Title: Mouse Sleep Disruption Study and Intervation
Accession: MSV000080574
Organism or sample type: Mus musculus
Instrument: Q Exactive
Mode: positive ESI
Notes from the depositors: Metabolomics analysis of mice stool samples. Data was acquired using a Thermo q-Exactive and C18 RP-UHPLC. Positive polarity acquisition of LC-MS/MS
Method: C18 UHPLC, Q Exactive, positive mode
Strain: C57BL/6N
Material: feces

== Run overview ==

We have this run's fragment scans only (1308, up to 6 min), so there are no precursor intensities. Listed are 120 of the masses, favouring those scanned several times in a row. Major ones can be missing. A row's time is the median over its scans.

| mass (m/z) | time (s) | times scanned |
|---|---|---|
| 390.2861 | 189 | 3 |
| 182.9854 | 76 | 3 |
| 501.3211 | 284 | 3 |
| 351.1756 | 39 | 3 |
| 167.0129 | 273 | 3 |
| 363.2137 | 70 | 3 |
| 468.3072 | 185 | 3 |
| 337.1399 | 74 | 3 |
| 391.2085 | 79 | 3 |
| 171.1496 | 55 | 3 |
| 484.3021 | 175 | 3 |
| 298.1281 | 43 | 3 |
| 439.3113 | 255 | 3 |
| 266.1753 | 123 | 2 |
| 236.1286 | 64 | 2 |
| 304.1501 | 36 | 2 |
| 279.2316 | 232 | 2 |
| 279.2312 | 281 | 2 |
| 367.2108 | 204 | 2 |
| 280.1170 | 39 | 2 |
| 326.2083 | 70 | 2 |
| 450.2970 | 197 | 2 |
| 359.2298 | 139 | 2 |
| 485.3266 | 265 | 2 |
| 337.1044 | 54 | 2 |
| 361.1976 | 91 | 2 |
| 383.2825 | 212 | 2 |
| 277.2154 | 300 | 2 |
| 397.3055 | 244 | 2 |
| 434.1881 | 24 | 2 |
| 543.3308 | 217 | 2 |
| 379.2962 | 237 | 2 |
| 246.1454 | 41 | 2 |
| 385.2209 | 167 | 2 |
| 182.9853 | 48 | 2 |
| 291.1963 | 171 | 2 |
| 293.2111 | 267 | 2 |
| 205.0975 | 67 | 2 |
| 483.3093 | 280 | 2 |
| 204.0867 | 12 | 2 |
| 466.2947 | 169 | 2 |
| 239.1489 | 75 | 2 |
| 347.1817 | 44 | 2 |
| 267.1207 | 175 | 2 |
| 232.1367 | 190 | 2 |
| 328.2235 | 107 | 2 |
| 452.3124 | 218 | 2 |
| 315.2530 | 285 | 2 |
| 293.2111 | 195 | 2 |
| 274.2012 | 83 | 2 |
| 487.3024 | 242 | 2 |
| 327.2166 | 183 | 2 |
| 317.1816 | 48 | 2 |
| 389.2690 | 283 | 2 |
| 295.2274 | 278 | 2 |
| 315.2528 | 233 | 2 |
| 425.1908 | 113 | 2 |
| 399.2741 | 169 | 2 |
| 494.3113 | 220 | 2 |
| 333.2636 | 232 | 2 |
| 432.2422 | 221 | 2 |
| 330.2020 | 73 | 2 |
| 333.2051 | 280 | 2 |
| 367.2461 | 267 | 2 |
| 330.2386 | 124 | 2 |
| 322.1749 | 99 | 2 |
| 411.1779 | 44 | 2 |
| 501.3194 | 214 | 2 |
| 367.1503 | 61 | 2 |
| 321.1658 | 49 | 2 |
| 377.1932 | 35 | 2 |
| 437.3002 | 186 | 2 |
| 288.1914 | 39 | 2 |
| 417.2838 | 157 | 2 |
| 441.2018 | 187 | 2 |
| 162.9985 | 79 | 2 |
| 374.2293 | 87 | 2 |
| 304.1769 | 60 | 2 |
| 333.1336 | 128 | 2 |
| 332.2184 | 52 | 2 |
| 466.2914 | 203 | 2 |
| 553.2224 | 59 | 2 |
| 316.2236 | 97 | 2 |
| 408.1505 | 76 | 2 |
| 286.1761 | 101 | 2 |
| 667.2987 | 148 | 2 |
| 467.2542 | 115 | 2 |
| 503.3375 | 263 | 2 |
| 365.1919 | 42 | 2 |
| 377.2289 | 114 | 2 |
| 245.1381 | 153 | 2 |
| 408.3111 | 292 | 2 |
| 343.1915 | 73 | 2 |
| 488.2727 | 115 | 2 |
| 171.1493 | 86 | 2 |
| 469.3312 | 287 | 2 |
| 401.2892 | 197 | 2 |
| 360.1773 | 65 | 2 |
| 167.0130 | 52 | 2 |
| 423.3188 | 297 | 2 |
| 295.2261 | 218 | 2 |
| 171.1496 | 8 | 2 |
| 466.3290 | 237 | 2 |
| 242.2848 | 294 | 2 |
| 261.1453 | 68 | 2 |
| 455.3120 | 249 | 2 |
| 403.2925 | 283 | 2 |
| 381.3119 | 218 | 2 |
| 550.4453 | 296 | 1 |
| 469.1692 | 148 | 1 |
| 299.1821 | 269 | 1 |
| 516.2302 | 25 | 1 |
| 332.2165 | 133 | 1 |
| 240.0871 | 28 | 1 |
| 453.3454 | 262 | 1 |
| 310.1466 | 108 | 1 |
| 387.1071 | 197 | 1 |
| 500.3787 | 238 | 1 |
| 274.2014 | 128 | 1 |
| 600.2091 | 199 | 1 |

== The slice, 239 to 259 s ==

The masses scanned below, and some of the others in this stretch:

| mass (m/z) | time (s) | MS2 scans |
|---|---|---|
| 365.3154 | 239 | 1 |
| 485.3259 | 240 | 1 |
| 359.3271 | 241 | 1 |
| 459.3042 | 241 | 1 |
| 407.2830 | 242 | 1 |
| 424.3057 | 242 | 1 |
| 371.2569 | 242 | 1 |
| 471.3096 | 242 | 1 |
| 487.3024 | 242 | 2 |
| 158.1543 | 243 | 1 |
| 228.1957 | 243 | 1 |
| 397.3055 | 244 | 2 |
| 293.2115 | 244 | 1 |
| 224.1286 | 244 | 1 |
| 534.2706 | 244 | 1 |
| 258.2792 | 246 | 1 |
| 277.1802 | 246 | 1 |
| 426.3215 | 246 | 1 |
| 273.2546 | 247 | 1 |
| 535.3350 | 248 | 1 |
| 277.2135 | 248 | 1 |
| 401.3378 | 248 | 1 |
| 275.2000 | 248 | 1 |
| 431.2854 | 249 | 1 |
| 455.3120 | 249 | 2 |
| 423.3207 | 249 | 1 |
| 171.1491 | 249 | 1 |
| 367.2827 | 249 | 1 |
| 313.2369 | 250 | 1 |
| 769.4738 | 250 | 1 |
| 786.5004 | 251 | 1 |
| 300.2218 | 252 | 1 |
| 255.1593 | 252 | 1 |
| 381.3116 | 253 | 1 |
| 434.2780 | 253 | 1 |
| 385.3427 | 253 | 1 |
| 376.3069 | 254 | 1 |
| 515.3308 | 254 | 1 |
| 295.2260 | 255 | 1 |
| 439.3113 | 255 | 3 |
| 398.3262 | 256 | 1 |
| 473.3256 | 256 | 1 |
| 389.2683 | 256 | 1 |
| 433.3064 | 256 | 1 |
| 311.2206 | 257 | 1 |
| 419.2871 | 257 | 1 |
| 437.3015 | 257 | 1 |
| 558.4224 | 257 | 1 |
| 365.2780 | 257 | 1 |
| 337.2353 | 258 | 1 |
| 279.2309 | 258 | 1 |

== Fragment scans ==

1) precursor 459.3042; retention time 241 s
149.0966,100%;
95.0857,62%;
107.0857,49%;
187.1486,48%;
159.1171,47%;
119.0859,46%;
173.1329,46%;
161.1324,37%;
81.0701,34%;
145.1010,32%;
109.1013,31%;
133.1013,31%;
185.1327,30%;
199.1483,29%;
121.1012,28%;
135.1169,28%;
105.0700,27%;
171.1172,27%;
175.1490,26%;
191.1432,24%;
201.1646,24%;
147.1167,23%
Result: By mass alone: 173.1329 C13H17+, 171.1172 C13H15+, 161.1324 C12H17+, 159.1171 C12H15+, 149.0966 C10H13O+, 147.1167 C11H15+, 145.1010 C11H13+, 135.1169 C10H15+, 133.1013 C10H13+, 121.1012 C9H13+, 119.0859 C9H11+, 109.1013 C8H13+, 107.0857 C8H11+, 105.0700 C8H9+, 95.0857 C7H11+, 81.0701 C6H9+.

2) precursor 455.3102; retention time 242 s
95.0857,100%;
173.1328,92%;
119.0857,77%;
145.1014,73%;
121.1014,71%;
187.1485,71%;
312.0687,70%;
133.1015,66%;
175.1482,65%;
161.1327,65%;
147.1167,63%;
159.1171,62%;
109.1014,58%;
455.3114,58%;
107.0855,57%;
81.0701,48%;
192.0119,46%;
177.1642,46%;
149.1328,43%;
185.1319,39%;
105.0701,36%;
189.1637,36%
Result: By mass alone: 173.1328 C13H17+, 161.1327 C12H17+, 159.1171 C12H15+, 149.1328 C11H17+, 147.1167 C11H15+, 145.1014 C11H13+, 133.1015 C10H13+, 121.1014 C9H13+, 119.0857 C9H11+, 109.1014 C8H13+, 107.0855 C8H11+, 105.0701 C8H9+, 95.0857 C7H11+, 81.0701 C6H9+. Tentative formulas, best first: C24H43N2O6+, score 0.12.

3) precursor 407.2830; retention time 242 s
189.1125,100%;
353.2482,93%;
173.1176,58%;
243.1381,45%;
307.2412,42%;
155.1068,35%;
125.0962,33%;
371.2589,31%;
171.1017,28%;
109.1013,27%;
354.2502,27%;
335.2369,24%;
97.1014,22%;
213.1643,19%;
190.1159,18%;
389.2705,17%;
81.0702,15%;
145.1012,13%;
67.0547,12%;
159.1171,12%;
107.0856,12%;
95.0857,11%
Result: By mass alone: 159.1171 C12H15+, 145.1012 C11H13+, 109.1013 C8H13+, 107.0856 C8H11+, 97.1014 C7H13+, 95.0857 C7H11+, 81.0702 C6H9+, 67.0547 C5H7+.

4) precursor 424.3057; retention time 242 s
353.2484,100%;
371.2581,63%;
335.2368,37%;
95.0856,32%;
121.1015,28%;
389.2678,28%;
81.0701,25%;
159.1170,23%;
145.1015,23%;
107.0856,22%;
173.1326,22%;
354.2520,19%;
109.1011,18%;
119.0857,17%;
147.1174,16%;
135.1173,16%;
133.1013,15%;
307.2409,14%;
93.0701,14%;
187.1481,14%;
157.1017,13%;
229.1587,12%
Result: [M+NH4]+ of C24H38O5; probably 3-Dehydrocholic acid, CC(CCC(=O)O)C1CCC2C3C(O)CC4CC(=O)CCC4(C)C3CC(O)C12C or a near isomer. (p = 0.80).
Peak formulas, by exact mass: 389.2678 C24H37O4+ (H2O + NH3 lost); 371.2581 C24H35O3+ (2 H2O + NH3 lost); 353.2484 C24H33O2+; 335.2368 C24H31O+; 307.2409 C23H31+; 229.1587 C16H21O+; 187.1481 C14H19+; 173.1326 C13H17+; 159.1170 C12H15+; 157.1017 C12H13+; 147.1174 C11H15+; 145.1015 C11H13+; 135.1173 C10H15+; 133.1013 C10H13+; 121.1015 C9H13+; 119.0857 C9H11+; 109.1011 C8H13+; 107.0856 C8H11+; 95.0856 C7H11+; 93.0701 C7H9+; 81.0701 C6H9+
Chance of each structure for C24H38O5 [M+NH4]+: 3-Dehydrocholic acid, CC(CCC(=O)O)C1CCC2C3C(O)CC4CC(=O)CCC4(C)C3CC(O)C12C, p=36%; not listed, p=64%

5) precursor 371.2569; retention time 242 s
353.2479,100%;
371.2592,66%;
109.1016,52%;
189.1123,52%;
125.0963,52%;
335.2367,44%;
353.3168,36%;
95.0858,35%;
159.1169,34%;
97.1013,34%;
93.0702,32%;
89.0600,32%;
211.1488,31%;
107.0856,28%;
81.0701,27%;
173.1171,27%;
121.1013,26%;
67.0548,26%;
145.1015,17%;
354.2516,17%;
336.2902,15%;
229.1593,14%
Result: Appears at about the same time as scan 4, and together they fit one molecule, C24H38O5, as [M+NH4]+ there and [M+H-2H2O]+ here. So this ion is probably C24H35O3+.
Peak formulas, by exact mass: 371.2592 C24H35O3+ precursor; 353.2479 C24H33O2+ (H2O lost); 335.2367 C24H31O+ (2 H2O lost); 229.1593 C16H21O+; 211.1488 C16H19+; 173.1171 C9H17O3+; 159.1169 C12H15+; 145.1015 C11H13+; 125.0963 C8H13O+; 121.1013 C9H13+; 109.1016 C8H13+; 107.0856 C8H11+; 97.1013 C7H13+; 95.0858 C7H11+; 93.0702 C7H9+; 81.0701 C6H9+; 67.0548 C5H7+

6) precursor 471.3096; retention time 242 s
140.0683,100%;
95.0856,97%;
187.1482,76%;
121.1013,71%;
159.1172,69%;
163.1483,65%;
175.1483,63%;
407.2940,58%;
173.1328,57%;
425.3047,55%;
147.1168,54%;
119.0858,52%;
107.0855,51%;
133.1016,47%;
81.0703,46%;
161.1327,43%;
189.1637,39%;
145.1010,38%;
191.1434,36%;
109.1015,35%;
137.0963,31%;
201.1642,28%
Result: C29H43O5+; most likely C29H42O5 as [M+H]+. No structure assigned. (p = 0.74).
Peak formulas, by exact mass: 425.3047 C28H41O3+ (CH2O2 lost); 407.2940 C28H39O2+ (CH2O2 + H2O lost); 201.1642 C15H21+; 191.1434 C13H19O+; 189.1637 C14H21+; 187.1482 C14H19+; 175.1483 C13H19+; 173.1328 C13H17+; 163.1483 C12H19+; 161.1327 C12H17+; 159.1172 C12H15+; 147.1168 C11H15+; 145.1010 C11H13+; 137.0963 C9H13O+; 133.1016 C10H13+; 121.1013 C9H13+; 119.0858 C9H11+; 109.1015 C8H13+; 107.0855 C8H11+; 95.0856 C7H11+; 81.0703 C6H9+

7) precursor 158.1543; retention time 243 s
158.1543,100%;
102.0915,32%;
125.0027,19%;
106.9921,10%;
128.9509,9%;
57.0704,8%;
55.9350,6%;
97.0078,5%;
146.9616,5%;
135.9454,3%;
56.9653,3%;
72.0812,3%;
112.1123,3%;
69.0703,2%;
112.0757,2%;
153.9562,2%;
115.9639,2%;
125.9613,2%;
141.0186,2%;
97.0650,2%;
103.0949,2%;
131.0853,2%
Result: C9H20NO+; most likely C9H19NO as [M+H]+. No structure assigned.

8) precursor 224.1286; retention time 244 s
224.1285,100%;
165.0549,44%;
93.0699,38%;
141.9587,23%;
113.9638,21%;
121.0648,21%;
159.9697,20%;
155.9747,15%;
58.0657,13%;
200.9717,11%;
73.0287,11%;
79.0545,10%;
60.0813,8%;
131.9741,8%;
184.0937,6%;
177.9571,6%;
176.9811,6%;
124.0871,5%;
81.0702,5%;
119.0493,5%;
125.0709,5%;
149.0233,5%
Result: Tentative composition C12H18NO3+. (p = 0.85).
Peak formulas, by exact mass: 224.1285 C12H18NO3+ precursor; 165.0549 C9H9O3+ (C3H9N lost); 121.0648 C8H9O+; 119.0493 C8H7O+; 93.0699 C7H9+; 81.0702 C6H9+; 79.0545 C6H7+; 73.0287 C3H5O2+; 60.0813 C3H10N+; 58.0657 C3H8N+

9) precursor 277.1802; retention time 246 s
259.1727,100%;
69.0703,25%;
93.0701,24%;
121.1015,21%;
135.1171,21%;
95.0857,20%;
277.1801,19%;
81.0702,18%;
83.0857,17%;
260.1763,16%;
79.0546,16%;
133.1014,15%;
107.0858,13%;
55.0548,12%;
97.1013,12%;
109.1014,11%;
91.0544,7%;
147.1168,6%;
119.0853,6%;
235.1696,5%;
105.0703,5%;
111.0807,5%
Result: Tentative composition C17H25O3+. (p = 0.87).
Peak formulas, by exact mass: 277.1801 C17H25O3+ precursor; 235.1696 C15H23O2+ (C2H2O lost); 147.1168 C11H15+; 135.1171 C10H15+; 133.1014 C10H13+; 121.1015 C9H13+; 119.0853 C9H11+; 111.0807 C7H11O+; 109.1014 C8H13+; 107.0858 C8H11+; 105.0703 C8H9+; 97.1013 C7H13+; 95.0857 C7H11+; 93.0701 C7H9+; 91.0544 C7H7+; 83.0857 C6H11+; 81.0702 C6H9+; 79.0546 C6H7+; 69.0703 C5H9+; 55.0548 C4H7+

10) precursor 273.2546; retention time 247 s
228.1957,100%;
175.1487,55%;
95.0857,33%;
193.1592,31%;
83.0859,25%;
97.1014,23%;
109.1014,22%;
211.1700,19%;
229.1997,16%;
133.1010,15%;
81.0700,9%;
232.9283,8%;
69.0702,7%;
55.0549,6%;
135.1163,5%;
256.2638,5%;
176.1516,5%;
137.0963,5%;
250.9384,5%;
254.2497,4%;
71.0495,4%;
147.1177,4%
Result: By mass alone: 109.1014 C8H13+, 97.1014 C7H13+, 95.0857 C7H11+, 83.0859 C6H11+, 81.0700 C6H9+, 69.0702 C5H9+, 55.0549 C4H7+.

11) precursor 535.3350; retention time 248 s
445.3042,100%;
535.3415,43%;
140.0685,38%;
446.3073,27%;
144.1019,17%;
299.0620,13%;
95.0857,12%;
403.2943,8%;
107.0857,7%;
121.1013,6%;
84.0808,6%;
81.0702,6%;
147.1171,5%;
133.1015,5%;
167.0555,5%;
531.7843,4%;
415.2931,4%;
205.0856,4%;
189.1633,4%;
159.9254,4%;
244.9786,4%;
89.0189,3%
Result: By mass alone: 121.1013 C9H13+, 107.0857 C8H11+, 95.0857 C7H11+, 84.0808 C5H10N+, 81.0702 C6H9+.

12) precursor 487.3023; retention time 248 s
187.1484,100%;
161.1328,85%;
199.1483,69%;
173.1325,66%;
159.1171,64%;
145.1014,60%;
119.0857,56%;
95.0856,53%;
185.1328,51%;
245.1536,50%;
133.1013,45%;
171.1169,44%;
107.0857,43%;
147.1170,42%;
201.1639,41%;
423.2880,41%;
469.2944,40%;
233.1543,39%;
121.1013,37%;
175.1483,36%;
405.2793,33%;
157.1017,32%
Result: Tentative composition C29H43O6+. A better scan would help confirm this. (p = 0.89).
Peak formulas, by exact mass: 469.2944 C29H41O5+ (H2O lost); 423.2880 C28H39O3+ (CH2O2 + H2O lost); 405.2793 C28H37O2+; 245.1536 C16H21O2+; 233.1543 C15H21O2+; 201.1639 C15H21+; 199.1483 C15H19+; 187.1484 C14H19+; 185.1328 C14H17+; 175.1483 C13H19+; 173.1325 C13H17+; 171.1169 C13H15+; 161.1328 C12H17+; 159.1171 C12H15+; 157.1017 C12H13+; 147.1170 C11H15+; 145.1014 C11H13+; 133.1013 C10H13+; 121.1013 C9H13+; 119.0857 C9H11+; 107.0857 C8H11+; 95.0856 C7H11+

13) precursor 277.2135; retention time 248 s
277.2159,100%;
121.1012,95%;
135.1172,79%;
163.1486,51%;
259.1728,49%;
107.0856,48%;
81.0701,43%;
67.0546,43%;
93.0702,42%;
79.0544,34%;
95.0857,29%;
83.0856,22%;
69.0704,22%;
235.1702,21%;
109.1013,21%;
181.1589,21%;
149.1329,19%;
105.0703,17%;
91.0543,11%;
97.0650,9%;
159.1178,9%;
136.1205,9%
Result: By mass alone: 109.1013 C8H13+, 95.0857 C7H11+, 83.0856 C6H11+, 81.0701 C6H9+, 69.0704 C5H9+, 67.0546 C5H7+. Tentative formulas, best first: C13H29N2O4+, score 0.39. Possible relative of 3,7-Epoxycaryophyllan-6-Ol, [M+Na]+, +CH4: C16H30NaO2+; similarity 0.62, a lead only.

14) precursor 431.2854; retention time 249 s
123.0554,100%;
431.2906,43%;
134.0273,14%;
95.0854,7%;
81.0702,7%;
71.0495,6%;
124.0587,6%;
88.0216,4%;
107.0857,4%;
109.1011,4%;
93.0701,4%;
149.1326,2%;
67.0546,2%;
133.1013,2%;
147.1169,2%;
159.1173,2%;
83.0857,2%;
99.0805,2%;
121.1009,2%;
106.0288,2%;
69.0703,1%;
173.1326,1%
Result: By mass alone: 95.0854 C7H11+, 81.0702 C6H9+, 71.0495 C4H7O+.

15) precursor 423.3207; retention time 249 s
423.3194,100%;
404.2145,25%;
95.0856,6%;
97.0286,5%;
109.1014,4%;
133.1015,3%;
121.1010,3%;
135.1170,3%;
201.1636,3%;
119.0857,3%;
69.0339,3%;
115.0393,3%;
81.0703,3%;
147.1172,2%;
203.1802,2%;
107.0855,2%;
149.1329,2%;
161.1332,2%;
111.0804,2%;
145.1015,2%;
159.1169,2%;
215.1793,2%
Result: C24H43N2O4+; most likely C24H42N2O4 as [M+H]+. No structure assigned. A better scan would help confirm this. (p = 0.80).
Peak formulas, by exact mass: 423.3194 C24H43N2O4+ precursor; 215.1793 C16H23+; 203.1802 C15H23+; 201.1636 C15H21+; 161.1332 C12H17+; 159.1169 C12H15+; 149.1329 C11H17+; 147.1172 C11H15+; 145.1015 C11H13+; 135.1170 C10H15+; 133.1015 C10H13+; 121.1010 C9H13+; 119.0857 C9H11+; 115.0393 C5H7O3+; 111.0804 C7H11O+; 109.1014 C8H13+; 107.0855 C8H11+; 97.0286 C5H5O2+; 95.0856 C7H11+; 81.0703 C6H9+; 69.0339 C4H5O+

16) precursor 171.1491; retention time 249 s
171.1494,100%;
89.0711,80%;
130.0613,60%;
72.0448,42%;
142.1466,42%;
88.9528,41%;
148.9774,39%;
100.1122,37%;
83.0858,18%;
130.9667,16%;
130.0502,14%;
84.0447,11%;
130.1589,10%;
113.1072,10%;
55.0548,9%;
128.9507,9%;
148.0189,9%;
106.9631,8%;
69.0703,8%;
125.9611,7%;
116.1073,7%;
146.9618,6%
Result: C9H19N2O+; most likely C9H18N2O as [M+H]+. No structure assigned. (p = 0.78).
Peak formulas, by exact mass: 171.1494 C9H19N2O+ precursor; 116.1073 C6H14NO+ (C3H5N lost); 113.1072 C6H13N2+ (C3H6O lost); 100.1122 C6H14N+ (C3H5NO lost); 89.0711 C3H9N2O+ (C6H10 lost); 84.0447 C4H6NO+ (C5H13N lost); 83.0858 C6H11+ (C3H8N2O lost); 72.0448 C3H6NO+ (C6H13N lost); 69.0703 C5H9+; 55.0548 C4H7+

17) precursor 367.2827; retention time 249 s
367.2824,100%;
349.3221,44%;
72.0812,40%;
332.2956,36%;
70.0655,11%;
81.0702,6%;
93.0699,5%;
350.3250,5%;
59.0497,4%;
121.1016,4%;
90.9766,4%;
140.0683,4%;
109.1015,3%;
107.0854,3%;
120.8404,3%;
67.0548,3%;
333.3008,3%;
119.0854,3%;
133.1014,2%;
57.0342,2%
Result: By mass alone: 133.1014 C10H13+, 121.1016 C9H13+, 119.0854 C9H11+, 109.1015 C8H13+, 107.0854 C8H11+, 93.0699 C7H9+, 81.0702 C6H9+, 72.0812 C4H10N+, 70.0655 C4H8N+, 67.0548 C5H7+, 59.0497 C3H7O+, 57.0342 C3H5O+. Often a marker: 70.0655 (proline immonium); isomers are possible.

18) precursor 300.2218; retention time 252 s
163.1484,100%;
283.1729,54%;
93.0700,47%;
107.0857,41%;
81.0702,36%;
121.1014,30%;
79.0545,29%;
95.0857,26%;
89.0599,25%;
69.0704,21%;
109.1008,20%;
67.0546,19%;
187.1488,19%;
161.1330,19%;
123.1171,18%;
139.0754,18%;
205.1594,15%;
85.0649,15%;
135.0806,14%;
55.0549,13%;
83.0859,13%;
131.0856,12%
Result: By mass alone: 163.1484 C12H19+, 123.1171 C9H15+, 121.1014 C9H13+, 107.0857 C8H11+, 95.0857 C7H11+, 93.0700 C7H9+, 89.0599 C4H9O2+, 83.0859 C6H11+, 81.0702 C6H9+, 79.0545 C6H7+, 69.0704 C5H9+, 67.0546 C5H7+, 55.0549 C4H7+. Often a marker: 89.0599 (polyethylene glycol unit); isomers are possible.

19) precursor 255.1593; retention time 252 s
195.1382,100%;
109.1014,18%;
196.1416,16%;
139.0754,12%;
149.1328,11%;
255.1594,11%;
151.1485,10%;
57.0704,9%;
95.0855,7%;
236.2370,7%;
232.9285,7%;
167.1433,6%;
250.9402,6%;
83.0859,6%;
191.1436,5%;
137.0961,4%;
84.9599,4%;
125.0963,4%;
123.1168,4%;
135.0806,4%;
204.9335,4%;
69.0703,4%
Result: C14H23O4+; most likely C14H22O4 as [M+H]+. No structure assigned. (p = 0.88).
Peak formulas, by exact mass: 255.1594 C14H23O4+ precursor; 195.1382 C12H19O2+ (C2H4O2 lost); 191.1436 C13H19O+ (CH2O2 + H2O lost); 167.1433 C11H19O+ (C3H4O3 lost); 151.1485 C11H19+; 149.1328 C11H17+; 139.0754 C8H11O2+; 137.0961 C9H13O+; 135.0806 C9H11O+; 125.0963 C8H13O+; 123.1168 C9H15+; 109.1014 C8H13+; 95.0855 C7H11+; 83.0859 C6H11+; 57.0704 C4H9+

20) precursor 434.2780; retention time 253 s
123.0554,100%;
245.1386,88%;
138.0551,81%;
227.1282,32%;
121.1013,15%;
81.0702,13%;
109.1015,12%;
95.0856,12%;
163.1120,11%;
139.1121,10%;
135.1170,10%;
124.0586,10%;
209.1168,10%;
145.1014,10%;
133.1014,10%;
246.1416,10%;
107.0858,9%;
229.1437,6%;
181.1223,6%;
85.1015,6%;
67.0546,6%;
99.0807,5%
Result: Tentative composition C21H40NO8+. A better scan would help confirm this. (p = 0.61).
Peak formulas, by exact mass: 245.1386 C12H21O5+; 229.1437 C12H21O4+; 227.1282 C12H19O4+; 209.1168 C12H17O3+; 181.1223 C11H17O2+; 163.1120 C11H15O+; 145.1014 C11H13+; 139.1121 C9H15O+; 135.1170 C10H15+; 133.1014 C10H13+; 121.1013 C9H13+; 109.1015 C8H13+; 107.0858 C8H11+; 99.0807 C6H11O+; 95.0856 C7H11+; 85.1015 C6H13+; 81.0702 C6H9+; 67.0546 C5H7+

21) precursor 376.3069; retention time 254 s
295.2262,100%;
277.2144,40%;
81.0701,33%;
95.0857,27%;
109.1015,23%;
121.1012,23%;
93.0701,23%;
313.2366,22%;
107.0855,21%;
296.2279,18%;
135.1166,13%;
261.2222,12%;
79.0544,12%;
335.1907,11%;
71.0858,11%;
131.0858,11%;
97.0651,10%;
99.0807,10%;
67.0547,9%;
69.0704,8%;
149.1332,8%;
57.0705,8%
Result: C20H42NO5+; most likely C20H38O5 as [M+NH4]+. No structure assigned. A better scan would help confirm this. (p = 0.90).
Peak formulas, by exact mass: 313.2366 C18H33O4+; 295.2262 C18H31O3+; 261.2222 C18H29O+; 149.1332 C11H17+; 135.1166 C10H15+; 131.0858 C10H11+; 121.1012 C9H13+; 109.1015 C8H13+; 107.0855 C8H11+; 99.0807 C6H11O+; 97.0651 C6H9O+; 95.0857 C7H11+; 93.0701 C7H9+; 81.0701 C6H9+; 79.0544 C6H7+; 71.0858 C5H11+; 69.0704 C5H9+; 67.0547 C5H7+; 57.0705 C4H9+

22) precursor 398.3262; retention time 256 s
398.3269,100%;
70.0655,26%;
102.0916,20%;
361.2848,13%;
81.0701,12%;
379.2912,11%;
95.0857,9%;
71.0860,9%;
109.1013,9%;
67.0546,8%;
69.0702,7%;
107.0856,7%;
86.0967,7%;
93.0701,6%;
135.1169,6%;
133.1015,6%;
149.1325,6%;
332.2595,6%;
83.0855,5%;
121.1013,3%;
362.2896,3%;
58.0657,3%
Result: Composition C23H44NO4+; not identified further. A better scan would help confirm this. (p = 0.93).
Peak formulas, by exact mass: 398.3269 C23H44NO4+ precursor; 332.2595 C21H34NO2+; 149.1325 C11H17+; 135.1169 C10H15+; 133.1015 C10H13+; 121.1013 C9H13+; 109.1013 C8H13+; 107.0856 C8H11+; 102.0916 C5H12NO+; 95.0857 C7H11+; 93.0701 C7H9+; 86.0967 C5H12N+; 83.0855 C6H11+; 81.0701 C6H9+; 71.0860 C5H11+; 70.0655 C4H8N+; 69.0702 C5H9+; 67.0546 C5H7+; 58.0657 C3H8N+

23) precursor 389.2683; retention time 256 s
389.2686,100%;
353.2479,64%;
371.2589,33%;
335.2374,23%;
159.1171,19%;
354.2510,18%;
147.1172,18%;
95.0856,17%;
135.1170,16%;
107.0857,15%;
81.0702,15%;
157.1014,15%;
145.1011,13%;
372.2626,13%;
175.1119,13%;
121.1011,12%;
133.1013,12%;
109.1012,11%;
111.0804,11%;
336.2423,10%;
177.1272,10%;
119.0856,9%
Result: C24H37O4+; most likely C24H40O6 as [M+H-2H2O]+. No structure assigned. (p = 0.79). Class: Steroids and steroid derivatives.
Peak formulas, by exact mass: 389.2686 C24H37O4+ precursor; 371.2589 C24H35O3+ (H2O lost); 353.2479 C24H33O2+ (2 H2O lost); 335.2374 C24H31O+ (3 H2O lost); 177.1272 C12H17O+; 175.1119 C12H15O+; 159.1171 C12H15+; 157.1014 C12H13+; 147.1172 C11H15+; 145.1011 C11H13+; 135.1170 C10H15+; 133.1013 C10H13+; 121.1011 C9H13+; 119.0856 C9H11+; 111.0804 C7H11O+; 109.1012 C8H13+; 107.0857 C8H11+; 95.0856 C7H11+; 81.0702 C6H9+
Chance of each structure: 3beta,7alpha,12alpha-Trihydroxychol-5-en-24-oic Acid, CC(CCC(=O)O)C1CCC2C3C(O)C=C4CC(O)CCC4(C)C3CC(O)C12C as [M+H-H2O]+, p=11%; CC(CCC(=O)O)C1CCC2C3C(O)C(O)C4CC(O)CCC4(C)C3CC(O)C12C as [M+H-2H2O]+, p=5%; CC(CCC(=O)O)C1CCC2C3C(=O)C(O)C4CC(O)CCC4(C)C3CCC12C as [M+H-H2O]+, p=4%; not listed, p=80%

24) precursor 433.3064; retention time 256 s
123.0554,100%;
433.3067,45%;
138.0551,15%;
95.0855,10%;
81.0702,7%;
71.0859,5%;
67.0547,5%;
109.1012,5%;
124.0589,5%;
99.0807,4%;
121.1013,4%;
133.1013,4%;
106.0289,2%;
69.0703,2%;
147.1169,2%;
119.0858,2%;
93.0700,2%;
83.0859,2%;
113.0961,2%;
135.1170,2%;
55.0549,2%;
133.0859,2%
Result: Tentative composition C25H41N2O4+. (p = 0.59).
Peak formulas, by exact mass: 433.3067 C25H41N2O4+ precursor; 138.0551 C7H8NO2+; 123.0554 C6H7N2O+; 109.1012 C8H13+; 99.0807 C6H11O+; 95.0855 C7H11+; 81.0702 C6H9+; 71.0859 C5H11+; 67.0547 C5H7+

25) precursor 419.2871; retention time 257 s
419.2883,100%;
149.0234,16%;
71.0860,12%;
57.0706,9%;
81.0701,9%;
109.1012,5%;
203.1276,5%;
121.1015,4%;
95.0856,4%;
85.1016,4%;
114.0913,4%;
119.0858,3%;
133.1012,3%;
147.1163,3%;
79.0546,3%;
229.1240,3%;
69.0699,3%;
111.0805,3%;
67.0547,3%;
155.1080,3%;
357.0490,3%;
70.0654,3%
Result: Tentative composition C22H40N2NaO4+. Another ion of the same compound would help confirm this. (p = 0.83).
Peak formulas, by exact mass: 419.2883 C22H40N2NaO4+ precursor; 229.1240 C15H17O2+; 203.1276 C10H19O4+; 149.0234 C8H5O3+; 147.1163 C11H15+; 133.1012 C10H13+; 121.1015 C9H13+; 119.0858 C9H11+; 114.0913 C6H12NO+; 111.0805 C7H11O+; 109.1012 C8H13+; 95.0856 C7H11+; 85.1016 C6H13+; 81.0701 C6H9+; 79.0546 C6H7+; 71.0860 C5H11+; 70.0654 C4H8N+; 69.0699 C5H9+; 67.0547 C5H7+; 57.0706 C4H9+

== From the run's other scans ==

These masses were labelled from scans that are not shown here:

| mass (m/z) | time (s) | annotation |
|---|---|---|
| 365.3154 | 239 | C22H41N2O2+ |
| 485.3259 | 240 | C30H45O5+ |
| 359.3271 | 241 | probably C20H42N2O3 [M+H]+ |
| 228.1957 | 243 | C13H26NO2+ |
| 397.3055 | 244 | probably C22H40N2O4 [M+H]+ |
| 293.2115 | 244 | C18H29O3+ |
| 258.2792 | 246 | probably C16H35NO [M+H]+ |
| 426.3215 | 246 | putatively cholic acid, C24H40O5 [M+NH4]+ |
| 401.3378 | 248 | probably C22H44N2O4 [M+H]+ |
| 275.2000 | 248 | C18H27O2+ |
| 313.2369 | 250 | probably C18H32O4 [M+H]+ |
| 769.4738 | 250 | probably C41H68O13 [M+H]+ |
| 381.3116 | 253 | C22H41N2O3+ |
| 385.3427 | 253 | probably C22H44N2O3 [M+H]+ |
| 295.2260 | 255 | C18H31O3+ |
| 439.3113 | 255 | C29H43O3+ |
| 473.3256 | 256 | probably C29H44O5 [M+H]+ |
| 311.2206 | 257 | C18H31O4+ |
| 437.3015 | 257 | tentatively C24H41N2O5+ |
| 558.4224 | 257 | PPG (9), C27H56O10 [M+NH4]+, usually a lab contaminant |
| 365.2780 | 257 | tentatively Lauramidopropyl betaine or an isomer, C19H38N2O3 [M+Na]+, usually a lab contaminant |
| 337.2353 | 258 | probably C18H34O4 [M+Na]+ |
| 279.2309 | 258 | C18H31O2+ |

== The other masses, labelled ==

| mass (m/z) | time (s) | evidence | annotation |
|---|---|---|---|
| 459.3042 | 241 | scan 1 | not assigned |
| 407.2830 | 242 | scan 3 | not assigned |
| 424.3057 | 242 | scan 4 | likely 3-Dehydrocholic acid or an isomer, C24H38O5 [M+NH4]+ |
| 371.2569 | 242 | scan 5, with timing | probably [M+H-2H2O]+ of the molecule that gives 424.3057 (likely 3-Dehydrocholic acid or an isomer) |
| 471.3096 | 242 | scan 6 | probably C29H42O5 [M+H]+ |
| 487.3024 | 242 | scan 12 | tentatively C29H43O6+ |
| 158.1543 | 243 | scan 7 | probably C9H19NO [M+H]+ |
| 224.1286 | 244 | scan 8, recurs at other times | tentatively C12H18NO3+ (perhaps background, or a peak's tail) |
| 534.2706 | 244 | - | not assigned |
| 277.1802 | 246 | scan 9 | tentatively C17H25O3+ |
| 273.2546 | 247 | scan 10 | not assigned |
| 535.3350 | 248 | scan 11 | not assigned |
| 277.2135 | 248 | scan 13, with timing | probably [M+H-2H2O]+ of the molecule that gives 313.2369 (C18H32O4) |
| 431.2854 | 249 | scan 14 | not assigned |
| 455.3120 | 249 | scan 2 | not assigned |
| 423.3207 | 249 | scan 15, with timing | probably C24H42N2O4 [M+H]+, though it may just be [M+Na]+ of the molecule that gives 401.3378 (C22H44N2O4) |
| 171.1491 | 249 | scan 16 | probably C9H18N2O [M+H]+ |
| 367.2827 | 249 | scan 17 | not assigned |
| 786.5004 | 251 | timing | probably [M+NH4]+ of the molecule that gives 769.4738 (C41H68O13) |
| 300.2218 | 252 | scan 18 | not assigned |
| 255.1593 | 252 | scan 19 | probably C14H22O4 [M+H]+ |
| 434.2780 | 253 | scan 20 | tentatively C21H40NO8+ |
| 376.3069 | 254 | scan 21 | probably C20H38O5 [M+NH4]+ |
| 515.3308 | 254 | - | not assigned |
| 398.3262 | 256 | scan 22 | probably C23H44NO4+ |
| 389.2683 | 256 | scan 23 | probably C24H40O6 [M+H-2H2O]+ |
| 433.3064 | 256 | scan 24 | tentatively C25H41N2O4+ |
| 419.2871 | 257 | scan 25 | tentatively C22H40N2NaO4+ |

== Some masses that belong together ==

- At 242 s, 2 masses probably come from one molecule, likely 3-Dehydrocholic acid or an isomer (C24H38O5): 424.3057 [M+NH4]+ and 371.2569 [M+H-2H2O]+.
- At 250 s, 2 masses probably come from one molecule, C18H32O4: 313.2369 [M+H]+ and 277.2135 [M+H-2H2O]+.
- At 250 s, 2 masses probably come from one molecule, C41H68O13: 769.4738 [M+H]+ and 786.5004 [M+NH4]+.